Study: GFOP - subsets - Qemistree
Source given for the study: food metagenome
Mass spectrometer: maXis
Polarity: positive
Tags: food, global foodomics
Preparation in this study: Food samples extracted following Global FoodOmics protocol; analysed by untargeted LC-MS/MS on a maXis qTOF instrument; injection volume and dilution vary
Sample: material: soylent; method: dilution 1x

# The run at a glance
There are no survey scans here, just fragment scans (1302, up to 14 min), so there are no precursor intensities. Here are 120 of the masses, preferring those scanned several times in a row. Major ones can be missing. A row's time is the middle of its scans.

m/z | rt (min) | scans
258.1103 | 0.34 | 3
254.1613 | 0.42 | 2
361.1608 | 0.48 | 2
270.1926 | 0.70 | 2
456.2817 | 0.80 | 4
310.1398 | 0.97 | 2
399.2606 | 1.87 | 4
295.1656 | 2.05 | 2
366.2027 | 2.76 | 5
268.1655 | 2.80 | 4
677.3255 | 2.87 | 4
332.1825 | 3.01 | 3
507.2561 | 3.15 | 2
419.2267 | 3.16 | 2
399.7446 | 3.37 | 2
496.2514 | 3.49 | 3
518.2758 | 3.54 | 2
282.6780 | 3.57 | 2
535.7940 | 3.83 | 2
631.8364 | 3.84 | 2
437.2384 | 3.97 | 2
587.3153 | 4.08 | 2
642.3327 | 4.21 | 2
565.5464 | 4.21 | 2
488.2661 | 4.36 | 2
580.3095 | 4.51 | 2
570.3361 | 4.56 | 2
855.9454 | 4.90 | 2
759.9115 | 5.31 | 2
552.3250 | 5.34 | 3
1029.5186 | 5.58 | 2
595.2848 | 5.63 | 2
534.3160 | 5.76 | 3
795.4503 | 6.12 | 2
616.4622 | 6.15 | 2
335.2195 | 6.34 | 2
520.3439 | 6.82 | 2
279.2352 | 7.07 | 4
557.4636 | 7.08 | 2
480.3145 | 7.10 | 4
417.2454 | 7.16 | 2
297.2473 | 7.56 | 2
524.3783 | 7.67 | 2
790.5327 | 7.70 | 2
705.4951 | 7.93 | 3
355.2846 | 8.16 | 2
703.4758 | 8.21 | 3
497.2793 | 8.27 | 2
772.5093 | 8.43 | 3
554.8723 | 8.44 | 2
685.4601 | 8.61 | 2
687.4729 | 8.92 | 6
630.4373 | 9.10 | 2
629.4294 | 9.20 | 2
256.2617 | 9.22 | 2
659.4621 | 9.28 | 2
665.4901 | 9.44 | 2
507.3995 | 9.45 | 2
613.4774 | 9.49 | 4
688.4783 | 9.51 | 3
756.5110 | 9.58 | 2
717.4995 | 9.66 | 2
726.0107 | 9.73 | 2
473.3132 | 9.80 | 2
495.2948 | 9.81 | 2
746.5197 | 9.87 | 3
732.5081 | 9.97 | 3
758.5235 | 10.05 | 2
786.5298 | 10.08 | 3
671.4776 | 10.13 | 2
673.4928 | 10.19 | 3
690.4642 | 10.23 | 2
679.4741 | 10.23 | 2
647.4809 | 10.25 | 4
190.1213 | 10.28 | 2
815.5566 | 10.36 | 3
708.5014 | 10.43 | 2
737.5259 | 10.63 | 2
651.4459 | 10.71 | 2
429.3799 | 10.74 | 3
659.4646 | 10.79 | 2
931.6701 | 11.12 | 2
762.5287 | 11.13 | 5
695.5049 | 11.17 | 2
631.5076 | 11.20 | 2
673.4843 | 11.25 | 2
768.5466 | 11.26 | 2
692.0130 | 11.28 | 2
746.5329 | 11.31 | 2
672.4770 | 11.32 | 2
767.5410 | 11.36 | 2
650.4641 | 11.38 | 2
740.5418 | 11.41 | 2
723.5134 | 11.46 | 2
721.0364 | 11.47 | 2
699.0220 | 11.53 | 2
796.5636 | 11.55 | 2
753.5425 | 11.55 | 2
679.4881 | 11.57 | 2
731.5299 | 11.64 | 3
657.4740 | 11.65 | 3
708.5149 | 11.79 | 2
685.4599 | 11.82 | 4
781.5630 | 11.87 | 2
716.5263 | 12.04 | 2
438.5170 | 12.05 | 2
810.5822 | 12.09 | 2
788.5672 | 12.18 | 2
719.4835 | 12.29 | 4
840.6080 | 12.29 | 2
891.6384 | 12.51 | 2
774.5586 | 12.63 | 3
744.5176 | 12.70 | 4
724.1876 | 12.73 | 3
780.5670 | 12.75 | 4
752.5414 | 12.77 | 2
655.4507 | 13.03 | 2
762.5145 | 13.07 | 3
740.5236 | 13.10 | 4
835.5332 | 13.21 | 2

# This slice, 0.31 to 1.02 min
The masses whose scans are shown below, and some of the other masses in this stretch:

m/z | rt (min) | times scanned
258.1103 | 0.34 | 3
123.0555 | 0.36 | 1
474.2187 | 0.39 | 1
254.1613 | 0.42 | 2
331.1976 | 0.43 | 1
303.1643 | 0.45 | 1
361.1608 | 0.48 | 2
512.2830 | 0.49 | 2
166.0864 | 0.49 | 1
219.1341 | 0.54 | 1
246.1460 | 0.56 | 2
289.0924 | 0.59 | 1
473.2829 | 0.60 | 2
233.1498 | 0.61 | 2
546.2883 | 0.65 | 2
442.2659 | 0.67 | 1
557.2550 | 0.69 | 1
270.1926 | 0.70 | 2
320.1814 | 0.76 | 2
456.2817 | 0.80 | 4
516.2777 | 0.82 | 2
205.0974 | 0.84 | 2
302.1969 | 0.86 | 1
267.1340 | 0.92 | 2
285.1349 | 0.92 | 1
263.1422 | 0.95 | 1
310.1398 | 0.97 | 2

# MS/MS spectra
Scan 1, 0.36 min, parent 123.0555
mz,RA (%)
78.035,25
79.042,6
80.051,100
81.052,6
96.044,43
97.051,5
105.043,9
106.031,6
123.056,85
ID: Best structure, with high confidence: Nicotinamide, NC(=O)c1cccnc1 (C6H6N2O, [M+H]+). Confidence 0.91. Class: Pyridines and derivatives.
Structure candidates for C6H6N2O [M+H]+, most likely first:
  Nicotinamide, NC(=O)c1cccnc1 0.91
  not listed 0.09
Annotated peaks:
  m/z 123.056 C6H7N2O+ (precursor)
  m/z 105.043 C6H5N2+ (H2O lost)
  m/z 96.044 C5H6NO+ (HCN lost)
  m/z 80.051 C5H6N+ (HNCO lost)
  m/z 78.035 C5H4N+ (CH3NO lost)

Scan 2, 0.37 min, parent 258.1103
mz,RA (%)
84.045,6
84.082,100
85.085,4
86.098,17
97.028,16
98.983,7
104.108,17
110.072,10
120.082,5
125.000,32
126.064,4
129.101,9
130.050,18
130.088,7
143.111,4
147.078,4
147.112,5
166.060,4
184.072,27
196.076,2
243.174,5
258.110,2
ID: By mass alone: 130.088 C6H12NO2+, 104.108 C5H14NO+, 86.098 C5H12N+, 84.082 C5H10N+, 84.045 C4H6NO+. Tentative formulas, best first: C8H21NO6P+, score 0.36. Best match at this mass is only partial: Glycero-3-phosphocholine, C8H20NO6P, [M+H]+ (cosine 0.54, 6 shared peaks).

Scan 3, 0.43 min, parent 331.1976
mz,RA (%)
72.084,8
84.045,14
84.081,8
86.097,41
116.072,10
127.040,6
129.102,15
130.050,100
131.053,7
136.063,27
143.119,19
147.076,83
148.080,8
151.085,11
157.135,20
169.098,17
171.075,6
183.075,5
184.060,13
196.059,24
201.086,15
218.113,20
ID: Ion C14H27N4O5+, likely [M+H]+ of C14H26N4O5; structure open. Confidence 0.91.
Structure candidates for C14H26N4O5 [M+H]+, most likely first:
  Ala-Leu-Gln, CC(C)CC(NC(=O)C(C)N)C(=O)NC(CCC(N)=O)C(=O)O 0.24
  Ala-Ile-Gln, CCC(C)C(NC(=O)C(C)N)C(=O)NC(CCC(N)=O)C(=O)O 0.11
  not listed 0.65
Annotated peaks:
  m/z 218.113 C8H16N3O4+ (C6H11NO lost)
  m/z 201.086 C8H13N2O4+ (C6H14N2O lost)
  m/z 184.060 C8H10NO4+ (C6H17N3O lost)
  m/z 183.075 C8H11N2O3+ (C6H16N2O2 lost)
  m/z 171.075 C7H11N2O3+ (C7H16N2O2 lost)
  m/z 169.098 C8H13N2O2+ (C6H14N2O3 lost)
  m/z 157.135 C8H17N2O+ (C6H10N2O4 lost)
  m/z 147.076 C5H11N2O3+ (C9H16N2O2 lost)
  m/z 143.119 C7H15N2O+ (C7H12N2O4 lost)
  m/z 130.050 C5H8NO3+
  m/z 129.102 C6H13N2O+
  m/z 127.040 C6H7O3+
  m/z 116.072 C5H10NO2+
  m/z 86.097 C5H12N+
  m/z 84.081 C5H10N+
  m/z 84.045 C4H6NO+

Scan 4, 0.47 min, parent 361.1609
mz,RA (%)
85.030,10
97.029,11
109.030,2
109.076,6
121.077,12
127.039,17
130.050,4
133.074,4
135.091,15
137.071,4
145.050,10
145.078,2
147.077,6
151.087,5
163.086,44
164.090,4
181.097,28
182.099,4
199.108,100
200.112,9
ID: Ion C15H25N2O8+, likely [M+H]+ of C15H24N2O8; structure open. Confidence 0.89.
Annotated peaks:
  m/z 199.108 C9H15N2O3+ (C6H10O5 lost)
  m/z 181.097 C9H13N2O2+ (C6H12O6 lost)
  m/z 163.086 C9H11N2O+ (C6H14O7 lost)
  m/z 151.087 C8H11N2O+
  m/z 147.077 C5H11N2O3+
  m/z 145.050 C6H9O4+
  m/z 137.071 C7H9N2O+
  m/z 135.091 C8H11N2+
  m/z 127.039 C6H7O3+
  m/z 121.077 C7H9N2+
  m/z 109.076 C6H9N2+
  m/z 97.029 C5H5O2+
  m/z 85.030 C4H5O2+

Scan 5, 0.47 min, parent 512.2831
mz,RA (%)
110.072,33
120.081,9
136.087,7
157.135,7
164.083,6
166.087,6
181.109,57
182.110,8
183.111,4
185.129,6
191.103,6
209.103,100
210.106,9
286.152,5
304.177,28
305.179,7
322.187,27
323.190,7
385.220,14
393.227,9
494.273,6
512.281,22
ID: Ion C22H38N7O7+, likely [M+H]+ of C22H37N7O7; structure open. Confidence 0.76.
Annotated peaks:
  m/z 512.281 C22H38N7O7+ (precursor)
  m/z 494.273 C22H36N7O6+ (H2O lost)
  m/z 393.227 C18H29N6O4+ (C4H9NO3 lost)
  m/z 185.129 C9H17N2O2+
  m/z 166.087 C9H12NO2+
  m/z 164.083 C8H10N3O+
  m/z 157.135 C8H17N2O+
  m/z 136.087 C7H10N3+
  m/z 120.081 C8H10N+
  m/z 110.072 C5H8N3+

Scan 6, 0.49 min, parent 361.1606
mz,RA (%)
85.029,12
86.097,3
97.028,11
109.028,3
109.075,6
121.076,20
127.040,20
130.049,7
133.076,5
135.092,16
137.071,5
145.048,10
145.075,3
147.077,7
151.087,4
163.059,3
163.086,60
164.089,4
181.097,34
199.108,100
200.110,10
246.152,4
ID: Ion C15H25N2O8+, likely [M+H]+ of C15H24N2O8; structure open. Confidence 0.88.
Annotated peaks:
  m/z 199.108 C9H15N2O3+ (C6H10O5 lost)
  m/z 181.097 C9H13N2O2+ (C6H12O6 lost)
  m/z 163.086 C9H11N2O+ (C6H14O7 lost)
  m/z 147.077 C5H11N2O3+
  m/z 145.048 C6H9O4+
  m/z 137.071 C7H9N2O+
  m/z 135.092 C8H11N2+
  m/z 133.076 C8H9N2+
  m/z 130.049 C5H8NO3+
  m/z 127.040 C6H7O3+
  m/z 121.076 C7H9N2+
  m/z 109.075 C6H9N2+
  m/z 97.028 C5H5O2+
  m/z 85.029 C4H5O2+

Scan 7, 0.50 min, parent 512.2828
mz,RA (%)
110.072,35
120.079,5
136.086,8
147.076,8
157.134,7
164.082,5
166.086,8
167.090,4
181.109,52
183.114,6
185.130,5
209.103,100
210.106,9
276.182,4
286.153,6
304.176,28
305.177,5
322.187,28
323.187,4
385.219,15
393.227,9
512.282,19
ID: Ion C22H38N7O7+, likely [M+H]+ of C22H37N7O7; structure open. Confidence 0.76.
Annotated peaks:
  m/z 512.282 C22H38N7O7+ (precursor)
  m/z 393.227 C18H29N6O4+ (C4H9NO3 lost)
  m/z 185.130 C9H17N2O2+
  m/z 166.086 C9H12NO2+
  m/z 164.082 C8H10N3O+
  m/z 157.134 C8H17N2O+
  m/z 147.076 C5H11N2O3+
  m/z 136.086 C7H10N3+
  m/z 110.072 C5H8N3+

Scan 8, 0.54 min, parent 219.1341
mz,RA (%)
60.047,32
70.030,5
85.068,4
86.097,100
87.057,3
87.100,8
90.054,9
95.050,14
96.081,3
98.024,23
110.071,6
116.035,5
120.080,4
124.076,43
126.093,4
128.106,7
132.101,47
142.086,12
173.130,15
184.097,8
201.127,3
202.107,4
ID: Ion C9H19N2O4+, likely [M+H]+ of C9H18N2O4; structure open. Confidence 0.98. Class: Carboxylic acids and derivatives.
Annotated peaks:
  m/z 202.107 C9H16NO4+ (NH3 lost)
  m/z 184.097 C9H14NO3+ (H2O + NH3 lost)
  m/z 173.130 C8H17N2O2+ (CH2O2 lost)
  m/z 142.086 C7H12NO2+ (C2H7NO2 lost)
  m/z 132.101 C6H14NO2+ (C3H5NO2 lost)
  m/z 128.106 C7H14NO+ (C2H5NO3 lost)
  m/z 124.076 C7H10NO+
  m/z 116.035 C4H6NO3+ (C5H13NO lost)
  m/z 98.024 C4H4NO2+
  m/z 95.050 C6H7O+
  m/z 90.054 C3H8NO2+ (C6H11NO2 lost)
  m/z 86.097 C5H12N+ (C4H7NO4 lost)
  m/z 70.030 C3H4NO+ (C6H15NO3 lost)

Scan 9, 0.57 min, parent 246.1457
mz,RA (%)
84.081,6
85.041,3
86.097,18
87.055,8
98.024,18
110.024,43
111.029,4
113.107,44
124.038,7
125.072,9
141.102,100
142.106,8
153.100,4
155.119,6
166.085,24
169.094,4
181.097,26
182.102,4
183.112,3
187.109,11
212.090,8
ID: [M+H]+ of C10H19N3O4; a weak lead is Asn-Leu, CC(C)CC(NC(=O)C(N)CC(N)=O)C(=O)O or something close to it. Confidence 0.64. Class: Carboxylic acids and derivatives.
Annotated peaks:
  m/z 187.109 C8H15N2O3+ (C2H5NO lost)
  m/z 181.097 C9H13N2O2+
  m/z 166.085 C9H12NO2+
  m/z 155.119 C8H15N2O+ (C2H5NO3 lost)
  m/z 141.102 C7H13N2O+ (C3H7NO3 lost)
  m/z 125.072 C6H9N2O+ (C4H11NO3 lost)
  m/z 124.038 C6H6NO2+
  m/z 113.107 C6H13N2+ (C4H7NO4 lost)
  m/z 110.024 C5H4NO2+
  m/z 98.024 C4H4NO2+ (C6H16N2O2 lost)
  m/z 87.055 C3H7N2O+ (C7H13NO3 lost)
  m/z 86.097 C5H12N+ (C5H8N2O4 lost)
  m/z 84.081 C5H10N+ (C5H10N2O4 lost)

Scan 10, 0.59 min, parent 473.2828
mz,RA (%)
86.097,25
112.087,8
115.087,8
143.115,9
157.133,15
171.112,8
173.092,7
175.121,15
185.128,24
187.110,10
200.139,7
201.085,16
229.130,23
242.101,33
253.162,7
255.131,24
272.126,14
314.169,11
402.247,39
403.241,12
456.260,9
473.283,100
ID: Losses from the precursor: NH3 to 456.260. By mass alone: 115.087 C5H11N2O+, 86.097 C5H12N+. Tentative formulas, best first: C23H41N2O8+, score 0.15.

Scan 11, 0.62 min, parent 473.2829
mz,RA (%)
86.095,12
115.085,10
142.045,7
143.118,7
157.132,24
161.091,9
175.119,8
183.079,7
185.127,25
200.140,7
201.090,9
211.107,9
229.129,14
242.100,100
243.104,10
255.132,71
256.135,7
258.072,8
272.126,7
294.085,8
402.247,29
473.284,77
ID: By mass alone: 86.095 C5H12N+.

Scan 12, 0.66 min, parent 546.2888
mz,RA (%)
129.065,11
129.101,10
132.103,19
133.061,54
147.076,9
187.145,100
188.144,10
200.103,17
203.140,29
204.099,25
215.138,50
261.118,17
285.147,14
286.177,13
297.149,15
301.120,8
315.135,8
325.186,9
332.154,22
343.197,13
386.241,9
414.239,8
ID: Not annotated.

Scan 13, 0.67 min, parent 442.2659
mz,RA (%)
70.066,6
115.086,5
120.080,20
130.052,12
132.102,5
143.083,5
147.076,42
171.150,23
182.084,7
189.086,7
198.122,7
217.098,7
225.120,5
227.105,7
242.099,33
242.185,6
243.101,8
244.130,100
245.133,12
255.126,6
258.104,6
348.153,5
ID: Ion C20H36N5O6+, likely [M+H]+ of C20H35N5O6; structure open. Confidence 0.93.
Structure candidates for C20H35N5O6 [M+H]+, most likely first:
  CC(C)C(N)C(=O)NC(C(=O)N1CCCC1C(=O)NC(CCC(N)=O)C(=O)O)C(C)C (in silico) 0.17
  CCC(C)C(NC(=O)C(C)(C)N)C(=O)N1CCCC1C(=O)NC(CCC(N)=O)C(=O)O (in silico) 0.03
  not listed 0.80
Annotated peaks:
  m/z 244.130 C10H18N3O4+ (C10H18N2O2 lost)
  m/z 242.185 C12H24N3O2+
  m/z 242.099 C18H12N+
  m/z 225.120 C6H17N4O5+
  m/z 217.098 C12H13N2O2+
  m/z 198.122 C9H16N3O2+
  m/z 189.086 C7H13N2O4+
  m/z 171.150 C9H19N2O+
  m/z 147.076 C5H11N2O3+
  m/z 143.083 C6H11N2O2+
  m/z 132.102 C6H14NO2+
  m/z 130.052 C5H8NO3+
  m/z 120.080 C8H10N+
  m/z 115.086 C5H11N2O+
  m/z 70.066 C4H8N+

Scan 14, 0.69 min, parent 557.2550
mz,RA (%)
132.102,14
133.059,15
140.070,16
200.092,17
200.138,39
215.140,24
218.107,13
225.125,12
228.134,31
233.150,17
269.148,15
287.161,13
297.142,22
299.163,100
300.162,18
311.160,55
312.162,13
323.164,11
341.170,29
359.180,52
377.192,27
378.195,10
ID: Losses from the precursor: C6H12O6 to 377.192, C12H20O10 to 233.150.

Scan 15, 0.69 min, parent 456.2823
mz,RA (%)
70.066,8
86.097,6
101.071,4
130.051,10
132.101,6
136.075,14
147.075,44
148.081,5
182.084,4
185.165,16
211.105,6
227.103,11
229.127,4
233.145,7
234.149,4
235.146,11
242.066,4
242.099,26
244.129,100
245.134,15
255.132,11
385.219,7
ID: Ion formula probably C21H38N5O6+. Confidence 0.56.
Annotated peaks:
  m/z 244.129 C10H18N3O4+
  m/z 242.099 C18H12N+
  m/z 229.127 C9H17N4O3+
  m/z 227.103 C10H15N2O4+
  m/z 211.105 C5H15N4O5+
  m/z 185.165 C10H21N2O+
  m/z 147.075 C5H11N2O3+
  m/z 136.075 C8H10NO+
  m/z 132.101 C6H14NO2+
  m/z 130.051 C5H8NO3+
  m/z 101.071 C4H9N2O+
  m/z 86.097 C5H12N+
  m/z 70.066 C4H8N+

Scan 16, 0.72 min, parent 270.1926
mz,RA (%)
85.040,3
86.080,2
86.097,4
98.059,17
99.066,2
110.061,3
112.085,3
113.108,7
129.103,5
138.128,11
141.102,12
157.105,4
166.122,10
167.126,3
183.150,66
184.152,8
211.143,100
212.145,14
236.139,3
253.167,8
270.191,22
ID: Ion C12H24N5O2+, likely [M+H]+ of C12H23N5O2; structure open. Confidence 0.97. Class: Carboxylic acids and derivatives.
Structure candidates for C12H23N5O2 [M+H]+, most likely first:
  cyclo(L-Leu-Arg), CC(C)CC1NC(=O)C(CCCNC(=N)N)NC1=O 0.44
  CCC(C)C1NC(=O)C(CCCNC(=N)N)NC1=O (in silico) 0.07
  not listed 0.49
Annotated peaks:
  m/z 270.191 C12H24N5O2+ (precursor)
  m/z 253.167 C12H21N4O2+ (NH3 lost)
  m/z 211.143 C11H19N2O2+ (CH5N3 lost)
  m/z 183.150 C10H19N2O+ (C2H5N3O lost)
  m/z 166.122 C10H16NO+ (C2H8N4O lost)
  m/z 141.102 C7H13N2O+ (C5H11N3O lost)
  m/z 138.128 C9H16N+ (C3H8N4O2 lost)
  m/z 129.103 C6H13N2O+ (C6H11N3O lost)
  m/z 113.108 C6H13N2+ (C6H11N3O2 lost)
  m/z 98.059 C5H8NO+ (C7H16N4O lost)

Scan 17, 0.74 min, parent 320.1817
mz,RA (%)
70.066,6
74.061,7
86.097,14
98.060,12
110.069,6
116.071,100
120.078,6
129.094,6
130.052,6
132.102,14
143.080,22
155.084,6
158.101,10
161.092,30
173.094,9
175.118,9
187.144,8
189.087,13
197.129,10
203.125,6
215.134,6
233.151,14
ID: Ion C13H26N3O6+, likely [M+H]+ of C13H25N3O6; structure open. Confidence 0.96. Class: Carboxylic acids and derivatives.
Structure candidates for C13H25N3O6 [M+H]+, most likely first:
  Ser-Thr-Ile, CCC(C)C(NC(=O)C(NC(=O)C(N)CO)C(C)O)C(=O)O 0.10
  Ser-Thr-Leu, CC(C)CC(NC(=O)C(NC(=O)C(N)CO)C(C)O)C(=O)O 0.10
  not listed 0.80
Annotated peaks:
  m/z 233.151 C10H21N2O4+ (C3H5NO2 lost)
  m/z 197.129 C10H17N2O2+ (C3H9NO4 lost)
  m/z 189.087 C7H13N2O4+ (C6H13NO2 lost)
  m/z 187.144 C9H19N2O2+ (C4H7NO4 lost)
  m/z 173.094 C7H13N2O3+ (C6H13NO3 lost)
  m/z 161.092 C6H13N2O3+ (C7H13NO3 lost)
  m/z 155.084 C12H11+
  m/z 143.080 C6H11N2O2+ (C7H15NO4 lost)
  m/z 132.102 C6H14NO2+ (C7H12N2O4 lost)
  m/z 130.052 C5H8NO3+ (C8H18N2O3 lost)
  m/z 116.071 C5H10NO2+
  m/z 98.060 C5H8NO+
  m/z 86.097 C5H12N+
  m/z 74.061 C3H8NO+
  m/z 70.066 C4H8N+

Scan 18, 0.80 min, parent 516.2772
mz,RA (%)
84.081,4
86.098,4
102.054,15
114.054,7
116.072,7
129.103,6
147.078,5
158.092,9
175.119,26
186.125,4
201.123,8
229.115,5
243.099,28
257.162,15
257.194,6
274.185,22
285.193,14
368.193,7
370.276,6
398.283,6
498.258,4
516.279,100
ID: By mass alone: 116.072 C5H10NO2+, 102.054 C4H8NO2+, 86.098 C5H12N+, 84.081 C5H10N+.

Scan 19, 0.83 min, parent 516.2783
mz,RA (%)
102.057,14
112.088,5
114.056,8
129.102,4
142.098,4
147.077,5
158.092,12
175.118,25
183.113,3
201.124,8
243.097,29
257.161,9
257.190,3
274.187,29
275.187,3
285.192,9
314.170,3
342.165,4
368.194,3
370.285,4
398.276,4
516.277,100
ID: By mass alone: 114.056 C5H8NO2+, 102.057 C4H8NO2+.

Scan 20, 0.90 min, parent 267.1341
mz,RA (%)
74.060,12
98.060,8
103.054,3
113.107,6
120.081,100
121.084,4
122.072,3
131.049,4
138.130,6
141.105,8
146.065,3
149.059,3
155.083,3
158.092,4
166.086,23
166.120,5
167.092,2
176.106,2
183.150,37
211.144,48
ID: Ion C13H19N2O4+, likely [M+H]+ of C13H18N2O4; structure open. Confidence 0.90. Class: Carboxylic acids and derivatives.
Structure candidates for C13H18N2O4 [M+H]+, most likely first:
  H-Thr-Phe-OH, CC(O)C(N)C(=O)NC(Cc1ccccc1)C(=O)O 0.21
  not listed 0.79
Annotated peaks:
  m/z 211.144 C11H19N2O2+ (C2O2 lost)
  m/z 183.150 C10H19N2O+ (C3O3 lost)
  m/z 166.086 C9H12NO2+ (C4H7NO2 lost)
  m/z 120.081 C8H10N+ (C5H9NO4 lost)
  m/z 113.107 C6H13N2+ (C7H6O4 lost)
  m/z 98.060 C5H8NO+ (C8H11NO3 lost)
  m/z 74.060 C3H8NO+ (C10H11NO3 lost)

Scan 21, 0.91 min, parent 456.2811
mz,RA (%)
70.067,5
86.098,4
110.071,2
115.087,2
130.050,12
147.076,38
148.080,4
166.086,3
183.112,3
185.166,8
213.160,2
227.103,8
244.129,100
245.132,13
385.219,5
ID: Ion C21H38N5O6+, likely [M+H]+ of C21H37N5O6; structure open. Confidence 0.97.
Annotated peaks:
  m/z 244.129 C10H18N3O4+
  m/z 227.103 C10H15N2O4+
  m/z 185.166 C10H21N2O+
  m/z 147.076 C5H11N2O3+
  m/z 130.050 C5H8NO3+
  m/z 86.098 C5H12N+
  m/z 70.067 C4H8N+

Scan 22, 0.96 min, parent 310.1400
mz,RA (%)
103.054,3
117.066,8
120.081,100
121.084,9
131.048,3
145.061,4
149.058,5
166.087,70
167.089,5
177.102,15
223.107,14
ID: Likely Ser-Gly-Phe, NC(CO)C(=O)NCC(=O)NC(Cc1ccccc1)C(=O)O or a close isomer (C14H19N3O5, [M+H]+). Confidence 0.75.
Annotated peaks:
  m/z 223.107 C11H15N2O3+ (C3H5NO2 lost)
  m/z 177.102 C10H13N2O+ (C4H7NO4 lost)
  m/z 166.087 C9H12NO2+ (C5H8N2O3 lost)
  m/z 145.061 C5H9N2O3+ (C9H11NO2 lost)
  m/z 120.081 C8H10N+ (C6H10N2O5 lost)
  m/z 117.066 C4H9N2O2+ (C10H11NO3 lost)

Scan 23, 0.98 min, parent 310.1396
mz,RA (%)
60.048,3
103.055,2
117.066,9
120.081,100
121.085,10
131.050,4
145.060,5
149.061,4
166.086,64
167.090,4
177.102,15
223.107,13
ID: Likely Ser-Gly-Phe, NC(CO)C(=O)NCC(=O)NC(Cc1ccccc1)C(=O)O or a close isomer (C14H19N3O5, [M+H]+). Confidence 0.75.
Annotated peaks:
  m/z 223.107 C11H15N2O3+ (C3H5NO2 lost)
  m/z 177.102 C10H13N2O+ (C4H7NO4 lost)
  m/z 166.086 C9H12NO2+ (C5H8N2O3 lost)
  m/z 145.060 C5H9N2O3+ (C9H11NO2 lost)
  m/z 120.081 C8H10N+ (C6H10N2O5 lost)
  m/z 117.066 C4H9N2O2+ (C10H11NO3 lost)

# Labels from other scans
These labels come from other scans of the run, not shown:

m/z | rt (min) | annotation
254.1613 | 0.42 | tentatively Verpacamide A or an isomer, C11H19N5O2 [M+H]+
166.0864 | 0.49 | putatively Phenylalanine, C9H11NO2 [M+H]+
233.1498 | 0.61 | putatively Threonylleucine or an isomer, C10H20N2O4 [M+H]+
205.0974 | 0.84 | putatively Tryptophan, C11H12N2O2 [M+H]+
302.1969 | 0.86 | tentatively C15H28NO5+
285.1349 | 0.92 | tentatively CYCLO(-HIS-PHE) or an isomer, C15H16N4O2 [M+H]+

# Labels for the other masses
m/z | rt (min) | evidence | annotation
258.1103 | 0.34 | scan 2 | unknown
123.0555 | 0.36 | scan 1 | Nicotinamide, C6H6N2O [M+H]+
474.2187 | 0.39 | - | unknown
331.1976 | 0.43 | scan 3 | probably C14H26N4O5 [M+H]+
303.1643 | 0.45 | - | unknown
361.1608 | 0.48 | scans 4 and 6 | probably C15H24N2O8 [M+H]+
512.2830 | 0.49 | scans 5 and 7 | probably C22H37N7O7 [M+H]+
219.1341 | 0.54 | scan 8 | probably C9H18N2O4 [M+H]+
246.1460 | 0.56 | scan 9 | tentatively Asn-Leu or an isomer, C10H19N3O4 [M+H]+
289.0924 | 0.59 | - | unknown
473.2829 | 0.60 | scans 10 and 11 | unknown
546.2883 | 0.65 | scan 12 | unknown
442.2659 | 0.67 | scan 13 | probably C20H35N5O6 [M+H]+
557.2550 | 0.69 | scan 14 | unknown
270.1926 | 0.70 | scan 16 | probably C12H23N5O2 [M+H]+
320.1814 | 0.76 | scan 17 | probably C13H25N3O6 [M+H]+
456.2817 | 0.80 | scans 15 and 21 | probably C21H37N5O6 [M+H]+
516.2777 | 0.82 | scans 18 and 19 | unknown
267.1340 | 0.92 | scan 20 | probably C13H18N2O4 [M+H]+
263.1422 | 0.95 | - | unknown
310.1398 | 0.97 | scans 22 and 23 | likely Ser-Gly-Phe or an isomer, C14H19N3O5 [M+H]+